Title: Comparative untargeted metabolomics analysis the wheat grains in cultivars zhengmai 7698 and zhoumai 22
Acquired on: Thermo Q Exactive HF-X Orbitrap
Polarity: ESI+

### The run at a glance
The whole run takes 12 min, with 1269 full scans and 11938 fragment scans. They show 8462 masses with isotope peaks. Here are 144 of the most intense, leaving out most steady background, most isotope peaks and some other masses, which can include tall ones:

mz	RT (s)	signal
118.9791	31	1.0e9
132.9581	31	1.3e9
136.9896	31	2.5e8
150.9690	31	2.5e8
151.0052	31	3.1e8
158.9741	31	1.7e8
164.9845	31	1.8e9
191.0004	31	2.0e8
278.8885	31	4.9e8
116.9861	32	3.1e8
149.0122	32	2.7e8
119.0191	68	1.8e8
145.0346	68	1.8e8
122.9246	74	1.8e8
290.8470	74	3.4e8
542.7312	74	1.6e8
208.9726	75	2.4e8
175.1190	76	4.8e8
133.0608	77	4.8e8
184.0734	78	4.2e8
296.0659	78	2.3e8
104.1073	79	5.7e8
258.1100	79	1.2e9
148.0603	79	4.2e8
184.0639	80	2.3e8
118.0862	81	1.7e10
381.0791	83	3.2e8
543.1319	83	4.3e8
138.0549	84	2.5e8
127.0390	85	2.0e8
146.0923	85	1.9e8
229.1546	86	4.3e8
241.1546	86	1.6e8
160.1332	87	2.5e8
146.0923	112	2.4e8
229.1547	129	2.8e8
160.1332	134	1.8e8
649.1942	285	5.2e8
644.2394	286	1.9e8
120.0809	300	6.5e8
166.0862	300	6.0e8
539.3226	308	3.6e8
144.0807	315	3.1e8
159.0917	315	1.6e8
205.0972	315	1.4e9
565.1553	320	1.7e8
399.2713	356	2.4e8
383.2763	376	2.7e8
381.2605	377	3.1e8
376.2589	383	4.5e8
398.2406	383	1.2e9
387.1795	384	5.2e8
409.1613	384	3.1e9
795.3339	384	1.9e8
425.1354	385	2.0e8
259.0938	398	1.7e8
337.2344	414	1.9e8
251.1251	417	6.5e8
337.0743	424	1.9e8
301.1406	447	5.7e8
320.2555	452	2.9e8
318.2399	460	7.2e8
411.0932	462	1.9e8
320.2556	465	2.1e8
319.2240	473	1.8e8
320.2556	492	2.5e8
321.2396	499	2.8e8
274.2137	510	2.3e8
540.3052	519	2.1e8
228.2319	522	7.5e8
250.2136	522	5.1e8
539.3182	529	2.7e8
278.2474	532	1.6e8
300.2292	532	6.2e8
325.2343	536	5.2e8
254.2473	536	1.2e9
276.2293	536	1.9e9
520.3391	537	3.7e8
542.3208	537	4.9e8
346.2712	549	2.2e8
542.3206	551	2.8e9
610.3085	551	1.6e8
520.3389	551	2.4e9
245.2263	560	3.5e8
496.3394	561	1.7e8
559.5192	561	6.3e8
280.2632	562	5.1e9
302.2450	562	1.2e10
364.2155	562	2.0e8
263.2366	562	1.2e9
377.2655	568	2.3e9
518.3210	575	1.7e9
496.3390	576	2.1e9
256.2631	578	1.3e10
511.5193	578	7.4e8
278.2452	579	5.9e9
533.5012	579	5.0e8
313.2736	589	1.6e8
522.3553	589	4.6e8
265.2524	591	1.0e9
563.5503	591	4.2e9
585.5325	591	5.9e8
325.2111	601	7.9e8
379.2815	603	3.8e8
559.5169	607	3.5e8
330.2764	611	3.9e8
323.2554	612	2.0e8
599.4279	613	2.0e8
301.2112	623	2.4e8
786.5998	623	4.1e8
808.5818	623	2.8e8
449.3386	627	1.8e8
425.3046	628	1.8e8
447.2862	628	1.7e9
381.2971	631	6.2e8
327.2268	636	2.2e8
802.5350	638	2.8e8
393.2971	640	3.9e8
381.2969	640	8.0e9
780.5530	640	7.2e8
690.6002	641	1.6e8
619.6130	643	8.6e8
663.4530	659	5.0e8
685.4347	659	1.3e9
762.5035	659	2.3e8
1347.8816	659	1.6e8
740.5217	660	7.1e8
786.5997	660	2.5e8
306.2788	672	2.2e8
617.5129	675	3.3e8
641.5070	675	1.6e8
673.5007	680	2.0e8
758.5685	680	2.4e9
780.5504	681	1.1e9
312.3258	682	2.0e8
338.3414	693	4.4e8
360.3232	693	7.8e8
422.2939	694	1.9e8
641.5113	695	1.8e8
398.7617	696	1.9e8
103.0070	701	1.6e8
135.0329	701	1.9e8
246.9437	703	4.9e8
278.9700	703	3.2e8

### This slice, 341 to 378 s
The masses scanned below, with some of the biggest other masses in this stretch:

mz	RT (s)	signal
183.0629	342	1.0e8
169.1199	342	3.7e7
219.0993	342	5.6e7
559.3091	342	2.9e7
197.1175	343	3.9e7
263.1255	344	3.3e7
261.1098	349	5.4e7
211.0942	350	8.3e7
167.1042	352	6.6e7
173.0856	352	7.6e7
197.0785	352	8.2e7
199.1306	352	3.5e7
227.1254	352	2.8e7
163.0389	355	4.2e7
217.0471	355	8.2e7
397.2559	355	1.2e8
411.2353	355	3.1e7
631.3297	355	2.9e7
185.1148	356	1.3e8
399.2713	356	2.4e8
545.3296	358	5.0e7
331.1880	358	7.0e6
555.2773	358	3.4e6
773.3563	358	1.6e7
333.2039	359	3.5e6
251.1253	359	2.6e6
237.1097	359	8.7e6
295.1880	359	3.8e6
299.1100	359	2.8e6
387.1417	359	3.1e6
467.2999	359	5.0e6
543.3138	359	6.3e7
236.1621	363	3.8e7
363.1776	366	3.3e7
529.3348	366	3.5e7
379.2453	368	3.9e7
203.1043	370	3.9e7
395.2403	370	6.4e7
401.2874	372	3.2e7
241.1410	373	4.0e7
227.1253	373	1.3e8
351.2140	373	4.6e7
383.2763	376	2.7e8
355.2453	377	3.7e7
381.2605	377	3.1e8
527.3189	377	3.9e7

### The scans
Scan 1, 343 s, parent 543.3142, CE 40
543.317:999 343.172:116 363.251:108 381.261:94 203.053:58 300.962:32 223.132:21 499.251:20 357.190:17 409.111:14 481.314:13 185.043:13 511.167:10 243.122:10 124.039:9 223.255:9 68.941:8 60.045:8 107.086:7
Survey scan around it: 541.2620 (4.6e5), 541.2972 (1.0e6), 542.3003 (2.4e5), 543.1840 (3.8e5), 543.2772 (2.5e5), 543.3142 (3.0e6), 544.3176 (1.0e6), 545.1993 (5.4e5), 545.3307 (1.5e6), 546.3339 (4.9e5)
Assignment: Likely formula C26H48O10 ([M+Na]+, ion C26H48NaO10+). Estimated probability 0.81.
Peak formulas, by exact mass:
  m/z 107.086 C8H11+
  m/z 185.043 C6H10NaO5+
  m/z 203.053 C6H12NaO6+
  m/z 223.132 C11H20NaO3+
  m/z 343.172 C15H28NaO7+
  m/z 363.251 C20H36NaO4+
  m/z 381.261 C20H38NaO5+
  m/z 481.314 C25H46NaO7+ (CH2O3 lost)
  m/z 499.251 C23H40NaO10+ (C3H8 lost)
  m/z 543.317 C26H48NaO10+ precursor

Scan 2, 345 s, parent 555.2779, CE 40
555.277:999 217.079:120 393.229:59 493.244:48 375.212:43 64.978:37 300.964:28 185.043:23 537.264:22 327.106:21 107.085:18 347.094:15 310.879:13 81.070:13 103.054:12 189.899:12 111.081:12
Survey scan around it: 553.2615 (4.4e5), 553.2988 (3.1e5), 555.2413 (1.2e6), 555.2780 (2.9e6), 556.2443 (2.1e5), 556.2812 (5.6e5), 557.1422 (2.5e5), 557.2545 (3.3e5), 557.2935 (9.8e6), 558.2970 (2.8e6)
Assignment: Tentative composition C26H44NaO11+. A better scan would help confirm this.

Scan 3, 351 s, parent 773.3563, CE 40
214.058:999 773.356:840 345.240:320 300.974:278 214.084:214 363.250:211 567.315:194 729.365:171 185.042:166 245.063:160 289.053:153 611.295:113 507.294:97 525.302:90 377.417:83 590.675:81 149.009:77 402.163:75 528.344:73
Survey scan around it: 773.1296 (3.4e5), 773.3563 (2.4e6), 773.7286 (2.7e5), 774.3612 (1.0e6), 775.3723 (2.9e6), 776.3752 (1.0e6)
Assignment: Tentative composition C35H58NaO17+. A better scan would help confirm this.

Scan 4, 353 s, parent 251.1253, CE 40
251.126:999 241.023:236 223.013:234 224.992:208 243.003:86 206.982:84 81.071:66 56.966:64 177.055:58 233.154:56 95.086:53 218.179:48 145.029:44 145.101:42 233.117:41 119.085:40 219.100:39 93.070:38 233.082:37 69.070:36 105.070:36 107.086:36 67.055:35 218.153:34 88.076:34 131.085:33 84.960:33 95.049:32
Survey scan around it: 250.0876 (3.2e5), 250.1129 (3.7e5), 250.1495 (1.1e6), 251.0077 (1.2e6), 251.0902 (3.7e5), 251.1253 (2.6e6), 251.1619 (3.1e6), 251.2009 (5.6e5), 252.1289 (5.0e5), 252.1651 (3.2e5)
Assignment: Likely formula C12H20O4 ([M+Na]+, ion C12H20NaO4+). The spectrum may be mixed.

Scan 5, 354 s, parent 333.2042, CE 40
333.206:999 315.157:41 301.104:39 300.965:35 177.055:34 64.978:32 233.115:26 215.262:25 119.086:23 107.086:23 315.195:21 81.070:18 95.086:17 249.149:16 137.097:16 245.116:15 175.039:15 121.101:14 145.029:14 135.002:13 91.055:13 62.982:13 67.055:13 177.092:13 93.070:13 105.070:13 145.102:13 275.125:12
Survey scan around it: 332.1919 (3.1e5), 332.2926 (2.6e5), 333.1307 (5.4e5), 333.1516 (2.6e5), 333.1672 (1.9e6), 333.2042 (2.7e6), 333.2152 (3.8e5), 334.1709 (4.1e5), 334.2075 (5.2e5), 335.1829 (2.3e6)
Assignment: Likely formula C18H30O4 ([M+Na]+, ion C18H30NaO4+). Estimated probability 0.87. The spectrum may be mixed.
Peak formulas, by exact mass:
  m/z 67.055 C5H7+
  m/z 81.070 C6H9+
  m/z 91.055 C7H7+
  m/z 93.070 C7H9+
  m/z 95.086 C7H11+
  m/z 105.070 C8H9+
  m/z 107.086 C8H11+
  m/z 119.086 C9H11+
  m/z 121.101 C9H13+
  m/z 137.097 C9H13O+
  m/z 145.102 C11H13+
  m/z 177.092 C11H13O2+
  m/z 233.115 C12H18NaO3+
  m/z 245.116 C13H18NaO3+ (C5H12O lost)
  m/z 249.149 C15H21O3+
  m/z 315.195 C18H28NaO3+ (H2O lost)
  m/z 333.206 C18H30NaO4+ precursor

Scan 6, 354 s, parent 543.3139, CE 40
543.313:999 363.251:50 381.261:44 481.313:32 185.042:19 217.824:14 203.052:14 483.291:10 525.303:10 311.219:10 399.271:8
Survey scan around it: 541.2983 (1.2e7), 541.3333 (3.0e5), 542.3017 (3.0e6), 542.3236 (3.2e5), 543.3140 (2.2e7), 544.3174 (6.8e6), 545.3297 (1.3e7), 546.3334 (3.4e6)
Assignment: Likely formula C26H48O10 ([M+Na]+, ion C26H48NaO10+). Estimated probability 0.96.
Peak formulas, by exact mass:
  m/z 185.042 C6H10NaO5+
  m/z 203.052 C6H12NaO6+
  m/z 311.219 C16H32NaO4+
  m/z 363.251 C20H36NaO4+
  m/z 381.261 C20H38NaO5+
  m/z 399.271 C20H40NaO6+
  m/z 481.313 C25H46NaO7+ (CH2O3 lost)
  m/z 525.303 C26H46NaO9+ (H2O lost)
  m/z 543.313 C26H48NaO10+ precursor

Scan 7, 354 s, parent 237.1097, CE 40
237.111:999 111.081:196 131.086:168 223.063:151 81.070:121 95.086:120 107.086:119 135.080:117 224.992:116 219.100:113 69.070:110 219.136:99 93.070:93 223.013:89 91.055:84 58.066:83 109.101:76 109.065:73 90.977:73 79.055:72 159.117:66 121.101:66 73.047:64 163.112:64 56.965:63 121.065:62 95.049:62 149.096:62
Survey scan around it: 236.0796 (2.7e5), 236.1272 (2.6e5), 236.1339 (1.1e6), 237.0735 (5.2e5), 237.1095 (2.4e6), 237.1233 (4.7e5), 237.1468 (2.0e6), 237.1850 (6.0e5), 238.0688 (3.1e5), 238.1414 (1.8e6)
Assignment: Likely formula C11H18O4 ([M+Na]+, ion C11H18NaO4+). A better scan would help confirm this. Estimated probability 0.81. The spectrum may be mixed.
Peak formulas, by exact mass:
  m/z 69.070 C5H9+
  m/z 79.055 C6H7+
  m/z 81.070 C6H9+
  m/z 91.055 C7H7+
  m/z 93.070 C7H9+
  m/z 95.049 C6H7O+
  m/z 95.086 C7H11+
  m/z 107.086 C8H11+
  m/z 109.065 C7H9O+
  m/z 109.101 C8H13+
  m/z 111.081 C7H11O+
  m/z 121.065 C8H9O+
  m/z 121.101 C9H13+
  m/z 131.086 C10H11+
  m/z 135.080 C9H11O+
  m/z 149.096 C10H13O+
  m/z 163.112 C11H15O+
  m/z 219.100 C11H16NaO3+ (H2O lost)
  m/z 237.111 C11H18NaO4+ precursor

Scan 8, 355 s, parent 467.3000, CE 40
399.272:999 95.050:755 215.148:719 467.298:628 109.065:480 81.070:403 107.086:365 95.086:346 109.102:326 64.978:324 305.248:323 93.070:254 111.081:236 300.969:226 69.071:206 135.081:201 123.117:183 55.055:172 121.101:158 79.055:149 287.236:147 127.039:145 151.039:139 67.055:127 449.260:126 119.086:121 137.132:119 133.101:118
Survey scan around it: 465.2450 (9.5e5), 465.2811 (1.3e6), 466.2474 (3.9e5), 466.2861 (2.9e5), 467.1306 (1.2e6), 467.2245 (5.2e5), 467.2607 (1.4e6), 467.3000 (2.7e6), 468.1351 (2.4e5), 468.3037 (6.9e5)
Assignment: Tentative composition C26H43O7+. Another ion of the same compound would help confirm this. Estimated probability 0.88. The spectrum may be mixed.
Peak formulas, by exact mass:
  m/z 55.055 C4H7+
  m/z 67.055 C5H7+
  m/z 69.071 C5H9+
  m/z 79.055 C6H7+
  m/z 81.070 C6H9+
  m/z 93.070 C7H9+
  m/z 95.050 C6H7O+
  m/z 95.086 C7H11+
  m/z 107.086 C8H11+
  m/z 109.065 C7H9O+
  m/z 109.102 C8H13+
  m/z 111.081 C7H11O+
  m/z 119.086 C9H11+
  m/z 121.101 C9H13+
  m/z 123.117 C9H15+
  m/z 127.039 C6H7O3+
  m/z 133.101 C10H13+
  m/z 135.081 C9H11O+
  m/z 137.132 C10H17+
  m/z 151.039 C8H7O3+
  m/z 305.248 C20H33O2+
  m/z 467.298 C26H43O7+ precursor

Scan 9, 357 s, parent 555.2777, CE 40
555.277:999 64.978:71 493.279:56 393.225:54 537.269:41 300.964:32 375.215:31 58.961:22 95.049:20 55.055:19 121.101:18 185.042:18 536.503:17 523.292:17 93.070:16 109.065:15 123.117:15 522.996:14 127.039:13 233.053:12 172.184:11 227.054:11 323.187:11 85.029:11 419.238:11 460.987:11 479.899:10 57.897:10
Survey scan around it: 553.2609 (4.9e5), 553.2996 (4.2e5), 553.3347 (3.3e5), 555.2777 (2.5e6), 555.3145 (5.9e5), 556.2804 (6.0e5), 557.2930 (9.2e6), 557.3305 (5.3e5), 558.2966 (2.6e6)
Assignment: Tentative composition C26H44NaO11+. Estimated probability 0.61.
Peak formulas, by exact mass:
  m/z 55.055 C4H7+
  m/z 85.029 C4H5O2+
  m/z 93.070 C7H9+
  m/z 95.049 C6H7O+
  m/z 109.065 C7H9O+
  m/z 121.101 C9H13+
  m/z 123.117 C9H15+
  m/z 127.039 C6H7O3+
  m/z 185.042 C6H10NaO5+
  m/z 227.054 C8H12NaO6+
  m/z 323.187 C18H27O5+
  m/z 375.215 C20H32NaO5+
  m/z 393.225 C20H34NaO6+
  m/z 493.279 C25H42NaO8+ (CH2O3 lost)
  m/z 537.269 C26H42NaO10+ (H2O lost)
  m/z 555.277 C26H44NaO11+ precursor

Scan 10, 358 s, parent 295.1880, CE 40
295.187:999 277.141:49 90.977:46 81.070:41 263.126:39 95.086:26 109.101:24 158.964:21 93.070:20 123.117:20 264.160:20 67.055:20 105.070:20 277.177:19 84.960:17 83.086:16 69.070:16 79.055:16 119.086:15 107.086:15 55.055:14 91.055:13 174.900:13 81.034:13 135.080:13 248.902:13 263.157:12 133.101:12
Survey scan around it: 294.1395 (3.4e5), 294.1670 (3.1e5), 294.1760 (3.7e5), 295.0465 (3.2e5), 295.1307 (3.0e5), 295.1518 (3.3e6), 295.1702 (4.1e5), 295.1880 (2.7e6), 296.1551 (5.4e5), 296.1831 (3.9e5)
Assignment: Small ions: 123.117 C9H15+, 109.101 C8H13+, 95.086 C7H11+, 93.070 C7H9+, 91.055 C7H7+, 83.086 C6H11+, 81.070 C6H9+, 81.034 C5H5O+, 79.055 C6H7+, 69.070 C5H9+, 67.055 C5H7+, 55.055 C4H7+. Commonly read as 91.055 (benzyl or tropylium), though other structures fit. The spectrum may be mixed.

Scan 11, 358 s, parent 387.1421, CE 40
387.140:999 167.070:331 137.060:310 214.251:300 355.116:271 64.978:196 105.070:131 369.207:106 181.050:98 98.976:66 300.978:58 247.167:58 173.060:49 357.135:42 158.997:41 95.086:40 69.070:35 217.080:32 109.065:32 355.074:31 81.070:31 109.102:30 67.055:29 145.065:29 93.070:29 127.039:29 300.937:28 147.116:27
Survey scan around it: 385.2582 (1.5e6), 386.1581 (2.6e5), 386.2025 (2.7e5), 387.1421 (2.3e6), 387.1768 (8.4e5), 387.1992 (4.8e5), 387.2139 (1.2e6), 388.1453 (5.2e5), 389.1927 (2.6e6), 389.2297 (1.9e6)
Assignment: Losses from the precursor: CH4O to 355.116. Small ions: 147.116 C11H15+, 109.102 C8H13+, 105.070 C8H9+, 95.086 C7H11+, 93.070 C7H9+, 81.070 C6H9+, 69.070 C5H9+, 67.055 C5H7+. The spectrum may be mixed.

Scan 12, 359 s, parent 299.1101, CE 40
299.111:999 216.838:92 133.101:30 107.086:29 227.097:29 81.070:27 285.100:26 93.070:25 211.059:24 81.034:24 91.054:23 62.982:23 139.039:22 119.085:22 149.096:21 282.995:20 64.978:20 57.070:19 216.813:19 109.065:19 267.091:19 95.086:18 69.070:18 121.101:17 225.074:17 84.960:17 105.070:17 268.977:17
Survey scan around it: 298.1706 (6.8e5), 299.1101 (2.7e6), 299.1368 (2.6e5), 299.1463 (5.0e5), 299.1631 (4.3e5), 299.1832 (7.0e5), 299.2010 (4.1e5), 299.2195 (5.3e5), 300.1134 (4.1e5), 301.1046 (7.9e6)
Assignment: Tentative composition C12H20NaO7+. This spectrum alone may not be enough to confirm it. Estimated probability 0.80. The spectrum may be mixed.
Peak formulas, by exact mass:
  m/z 57.070 C4H9+
  m/z 69.070 C5H9+
  m/z 81.034 C5H5O+
  m/z 81.070 C6H9+
  m/z 91.054 C7H7+
  m/z 93.070 C7H9+
  m/z 95.086 C7H11+
  m/z 105.070 C8H9+
  m/z 107.086 C8H11+
  m/z 109.065 C7H9O+
  m/z 119.085 C9H11+
  m/z 121.101 C9H13+
  m/z 133.101 C10H13+
  m/z 139.039 C7H7O3+
  m/z 149.096 C10H13O+
  m/z 211.059 C8H12NaO5+ (C4H8O2 lost)
  m/z 225.074 C9H14NaO5+ (C3H6O2 lost)
  m/z 299.111 C12H20NaO7+ precursor
Candidates for C12H20O7 [M+Na]+, with the chance of each:
  Triethyl citrate, CCOC(=O)CC(O)(CC(=O)OCC)C(=O)OCC (49%)
  diethyl 3-hydroxy-3-(2-methoxyacetyl)pentanedioate, CCOC(=O)CC(O)(CC(=O)OCC)C(=O)COC (4%)
  none of these (47%)

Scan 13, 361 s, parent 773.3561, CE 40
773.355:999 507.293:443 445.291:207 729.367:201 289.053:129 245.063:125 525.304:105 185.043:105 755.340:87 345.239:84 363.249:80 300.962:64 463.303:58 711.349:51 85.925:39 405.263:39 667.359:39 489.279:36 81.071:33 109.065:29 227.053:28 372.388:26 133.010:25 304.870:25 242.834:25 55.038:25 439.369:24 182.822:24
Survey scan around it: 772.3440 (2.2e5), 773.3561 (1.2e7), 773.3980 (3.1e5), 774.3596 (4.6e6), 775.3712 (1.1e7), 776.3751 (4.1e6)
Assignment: Likely formula C35H58O17 ([M+Na]+, ion C35H58NaO17+). Estimated probability 0.86.
Peak formulas, by exact mass:
  m/z 81.071 C6H9+
  m/z 109.065 C7H9O+
  m/z 133.010 C2H6NaO5+
  m/z 185.043 C6H10NaO5+
  m/z 227.053 C8H12NaO6+
  m/z 245.063 C8H14NaO7+
  m/z 289.053 C9H14NaO9+
  m/z 345.239 C20H34NaO3+
  m/z 463.303 C25H44NaO6+
  m/z 507.293 C26H44NaO8+
  m/z 525.304 C26H46NaO9+
  m/z 711.349 C32H55O17+ (C3H3Na lost)
  m/z 729.367 C34H58NaO15+ (CO2 lost)
  m/z 773.355 C35H58NaO17+ precursor

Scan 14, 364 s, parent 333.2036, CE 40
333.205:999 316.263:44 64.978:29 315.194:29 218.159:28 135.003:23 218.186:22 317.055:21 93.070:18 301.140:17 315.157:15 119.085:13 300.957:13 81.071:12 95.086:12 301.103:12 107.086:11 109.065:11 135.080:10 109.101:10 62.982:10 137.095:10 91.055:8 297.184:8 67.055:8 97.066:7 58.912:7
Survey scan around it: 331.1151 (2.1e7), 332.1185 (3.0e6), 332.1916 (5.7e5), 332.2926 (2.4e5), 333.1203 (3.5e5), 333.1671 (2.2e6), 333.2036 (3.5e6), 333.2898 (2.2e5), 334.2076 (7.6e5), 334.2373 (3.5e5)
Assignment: Tentative composition C18H30NaO4+. A better scan would help confirm this.

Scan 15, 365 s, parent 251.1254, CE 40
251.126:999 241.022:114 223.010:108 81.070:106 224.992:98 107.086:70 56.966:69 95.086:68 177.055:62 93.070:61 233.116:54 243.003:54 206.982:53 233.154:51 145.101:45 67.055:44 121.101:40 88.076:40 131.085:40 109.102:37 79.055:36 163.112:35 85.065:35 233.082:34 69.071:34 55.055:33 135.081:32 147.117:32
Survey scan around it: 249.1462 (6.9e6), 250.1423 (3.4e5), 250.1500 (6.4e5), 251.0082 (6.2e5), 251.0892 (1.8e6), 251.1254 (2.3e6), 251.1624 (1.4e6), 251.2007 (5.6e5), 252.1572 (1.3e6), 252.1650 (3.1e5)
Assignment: Likely formula C12H20O4 ([M+Na]+, ion C12H20NaO4+). Estimated probability 0.87. The spectrum may be mixed.
Peak formulas, by exact mass:
  m/z 55.055 C4H7+
  m/z 67.055 C5H7+
  m/z 69.071 C5H9+
  m/z 79.055 C6H7+
  m/z 81.070 C6H9+
  m/z 85.065 C5H9O+
  m/z 93.070 C7H9+
  m/z 95.086 C7H11+
  m/z 107.086 C8H11+
  m/z 109.102 C8H13+
  m/z 121.101 C9H13+
  m/z 131.085 C10H11+
  m/z 135.081 C9H11O+
  m/z 145.101 C11H13+
  m/z 147.117 C11H15+
  m/z 163.112 C11H15O+
  m/z 233.116 C12H18NaO3+ (H2O lost)
  m/z 251.126 C12H20NaO4+ precursor

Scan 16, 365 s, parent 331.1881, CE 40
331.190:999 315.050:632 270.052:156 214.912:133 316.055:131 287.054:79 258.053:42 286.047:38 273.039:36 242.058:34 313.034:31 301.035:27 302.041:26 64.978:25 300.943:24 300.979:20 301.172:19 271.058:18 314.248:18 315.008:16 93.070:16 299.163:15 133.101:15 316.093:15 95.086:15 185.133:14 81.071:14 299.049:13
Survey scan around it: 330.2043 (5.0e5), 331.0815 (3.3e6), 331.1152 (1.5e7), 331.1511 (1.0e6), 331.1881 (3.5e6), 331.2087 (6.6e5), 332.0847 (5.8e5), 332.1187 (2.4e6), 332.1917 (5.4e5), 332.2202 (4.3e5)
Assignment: Tentative composition C18H28NaO4+. A better scan would help confirm this. The spectrum may be mixed.

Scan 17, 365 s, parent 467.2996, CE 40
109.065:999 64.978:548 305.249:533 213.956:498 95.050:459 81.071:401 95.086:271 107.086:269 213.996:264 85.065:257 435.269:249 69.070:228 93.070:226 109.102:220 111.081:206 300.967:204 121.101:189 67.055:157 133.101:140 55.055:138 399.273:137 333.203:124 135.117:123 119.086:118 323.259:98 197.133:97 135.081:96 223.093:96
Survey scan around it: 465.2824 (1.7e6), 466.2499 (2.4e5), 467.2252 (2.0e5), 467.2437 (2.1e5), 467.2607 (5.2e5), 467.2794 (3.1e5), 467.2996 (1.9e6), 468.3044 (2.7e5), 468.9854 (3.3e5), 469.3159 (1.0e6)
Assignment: Tentative composition C26H43O7+. Another ion of the same compound would help confirm this. Estimated probability 0.54.
Peak formulas, by exact mass:
  m/z 55.055 C4H7+
  m/z 67.055 C5H7+
  m/z 69.070 C5H9+
  m/z 81.071 C6H9+
  m/z 85.065 C5H9O+
  m/z 93.070 C7H9+
  m/z 95.050 C6H7O+
  m/z 95.086 C7H11+
  m/z 107.086 C8H11+
  m/z 109.065 C7H9O+
  m/z 109.102 C8H13+
  m/z 111.081 C7H11O+
  m/z 119.086 C9H11+
  m/z 121.101 C9H13+
  m/z 133.101 C10H13+
  m/z 135.081 C9H11O+
  m/z 135.117 C10H15+
  m/z 197.133 C15H17+
  m/z 305.249 C20H33O2+
  m/z 323.259 C20H35O3+

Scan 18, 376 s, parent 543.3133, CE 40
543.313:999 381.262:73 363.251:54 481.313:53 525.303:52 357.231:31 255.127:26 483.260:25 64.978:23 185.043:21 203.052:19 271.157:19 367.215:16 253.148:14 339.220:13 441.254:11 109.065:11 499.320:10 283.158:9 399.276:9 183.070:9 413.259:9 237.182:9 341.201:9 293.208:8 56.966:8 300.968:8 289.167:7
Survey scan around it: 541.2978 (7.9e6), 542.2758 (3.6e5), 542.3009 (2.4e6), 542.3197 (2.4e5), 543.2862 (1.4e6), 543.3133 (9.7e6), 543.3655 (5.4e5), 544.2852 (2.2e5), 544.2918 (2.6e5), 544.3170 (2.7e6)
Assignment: Likely formula C26H48O10 ([M+Na]+, ion C26H48NaO10+). A better scan would help confirm this. Estimated probability 0.90.
Peak formulas, by exact mass:
  m/z 109.065 C7H9O+
  m/z 185.043 C6H10NaO5+
  m/z 203.052 C6H12NaO6+
  m/z 237.182 C13H26NaO2+
  m/z 293.208 C16H30NaO3+
  m/z 363.251 C20H36NaO4+
  m/z 381.262 C20H38NaO5+
  m/z 399.276 C22H39O6+
  m/z 481.313 C25H46NaO7+ (CH2O3 lost)
  m/z 483.260 C23H40NaO9+ (C3H8O lost)
  m/z 525.303 C26H46NaO9+ (H2O lost)
  m/z 543.313 C26H48NaO10+ precursor

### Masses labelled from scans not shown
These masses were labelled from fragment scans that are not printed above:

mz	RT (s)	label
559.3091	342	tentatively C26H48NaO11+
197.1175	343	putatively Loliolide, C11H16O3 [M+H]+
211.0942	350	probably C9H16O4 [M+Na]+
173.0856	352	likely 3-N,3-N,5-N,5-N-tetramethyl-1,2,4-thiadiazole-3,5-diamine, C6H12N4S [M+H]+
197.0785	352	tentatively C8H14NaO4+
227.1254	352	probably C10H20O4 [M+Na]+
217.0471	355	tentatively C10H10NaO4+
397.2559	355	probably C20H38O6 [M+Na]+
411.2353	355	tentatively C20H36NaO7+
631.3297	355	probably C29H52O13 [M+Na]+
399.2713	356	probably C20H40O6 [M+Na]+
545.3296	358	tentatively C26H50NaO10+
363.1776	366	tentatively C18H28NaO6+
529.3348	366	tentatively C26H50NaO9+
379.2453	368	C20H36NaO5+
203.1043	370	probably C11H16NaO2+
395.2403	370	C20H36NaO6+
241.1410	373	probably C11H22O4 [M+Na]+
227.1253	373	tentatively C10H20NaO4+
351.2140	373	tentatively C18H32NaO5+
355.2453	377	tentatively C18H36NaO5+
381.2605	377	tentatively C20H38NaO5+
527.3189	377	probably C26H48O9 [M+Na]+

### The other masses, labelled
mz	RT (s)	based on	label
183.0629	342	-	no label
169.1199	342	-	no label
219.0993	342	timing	probably [M+Na]+ of the molecule that gives 197.1175 (putatively Loliolide)
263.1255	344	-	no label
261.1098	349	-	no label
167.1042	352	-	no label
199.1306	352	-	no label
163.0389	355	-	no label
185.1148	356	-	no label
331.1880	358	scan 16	tentatively C18H28NaO4+ (the spectrum may be mixed)
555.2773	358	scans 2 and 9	tentatively C26H44NaO11+
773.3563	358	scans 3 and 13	probably C35H58O17 [M+Na]+
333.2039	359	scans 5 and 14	probably C18H30O4 [M+Na]+ (the spectrum may be mixed)
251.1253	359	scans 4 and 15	probably C12H20O4 [M+Na]+ (the spectrum may be mixed)
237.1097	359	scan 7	probably C11H18O4 [M+Na]+ (the spectrum may be mixed)
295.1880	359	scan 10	no label
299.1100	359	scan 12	tentatively C12H20NaO7+ (the spectrum may be mixed)
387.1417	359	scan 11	no label
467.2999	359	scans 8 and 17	tentatively C26H43O7+ (the spectrum may be mixed)
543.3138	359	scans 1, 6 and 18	probably C26H48O10 [M+Na]+
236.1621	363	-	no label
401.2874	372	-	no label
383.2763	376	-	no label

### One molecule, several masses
- At 343 s, 2 masses probably come from one molecule, putatively Loliolide (C11H16O3): 197.1175 [M+H]+ and 219.0993 [M+Na]+.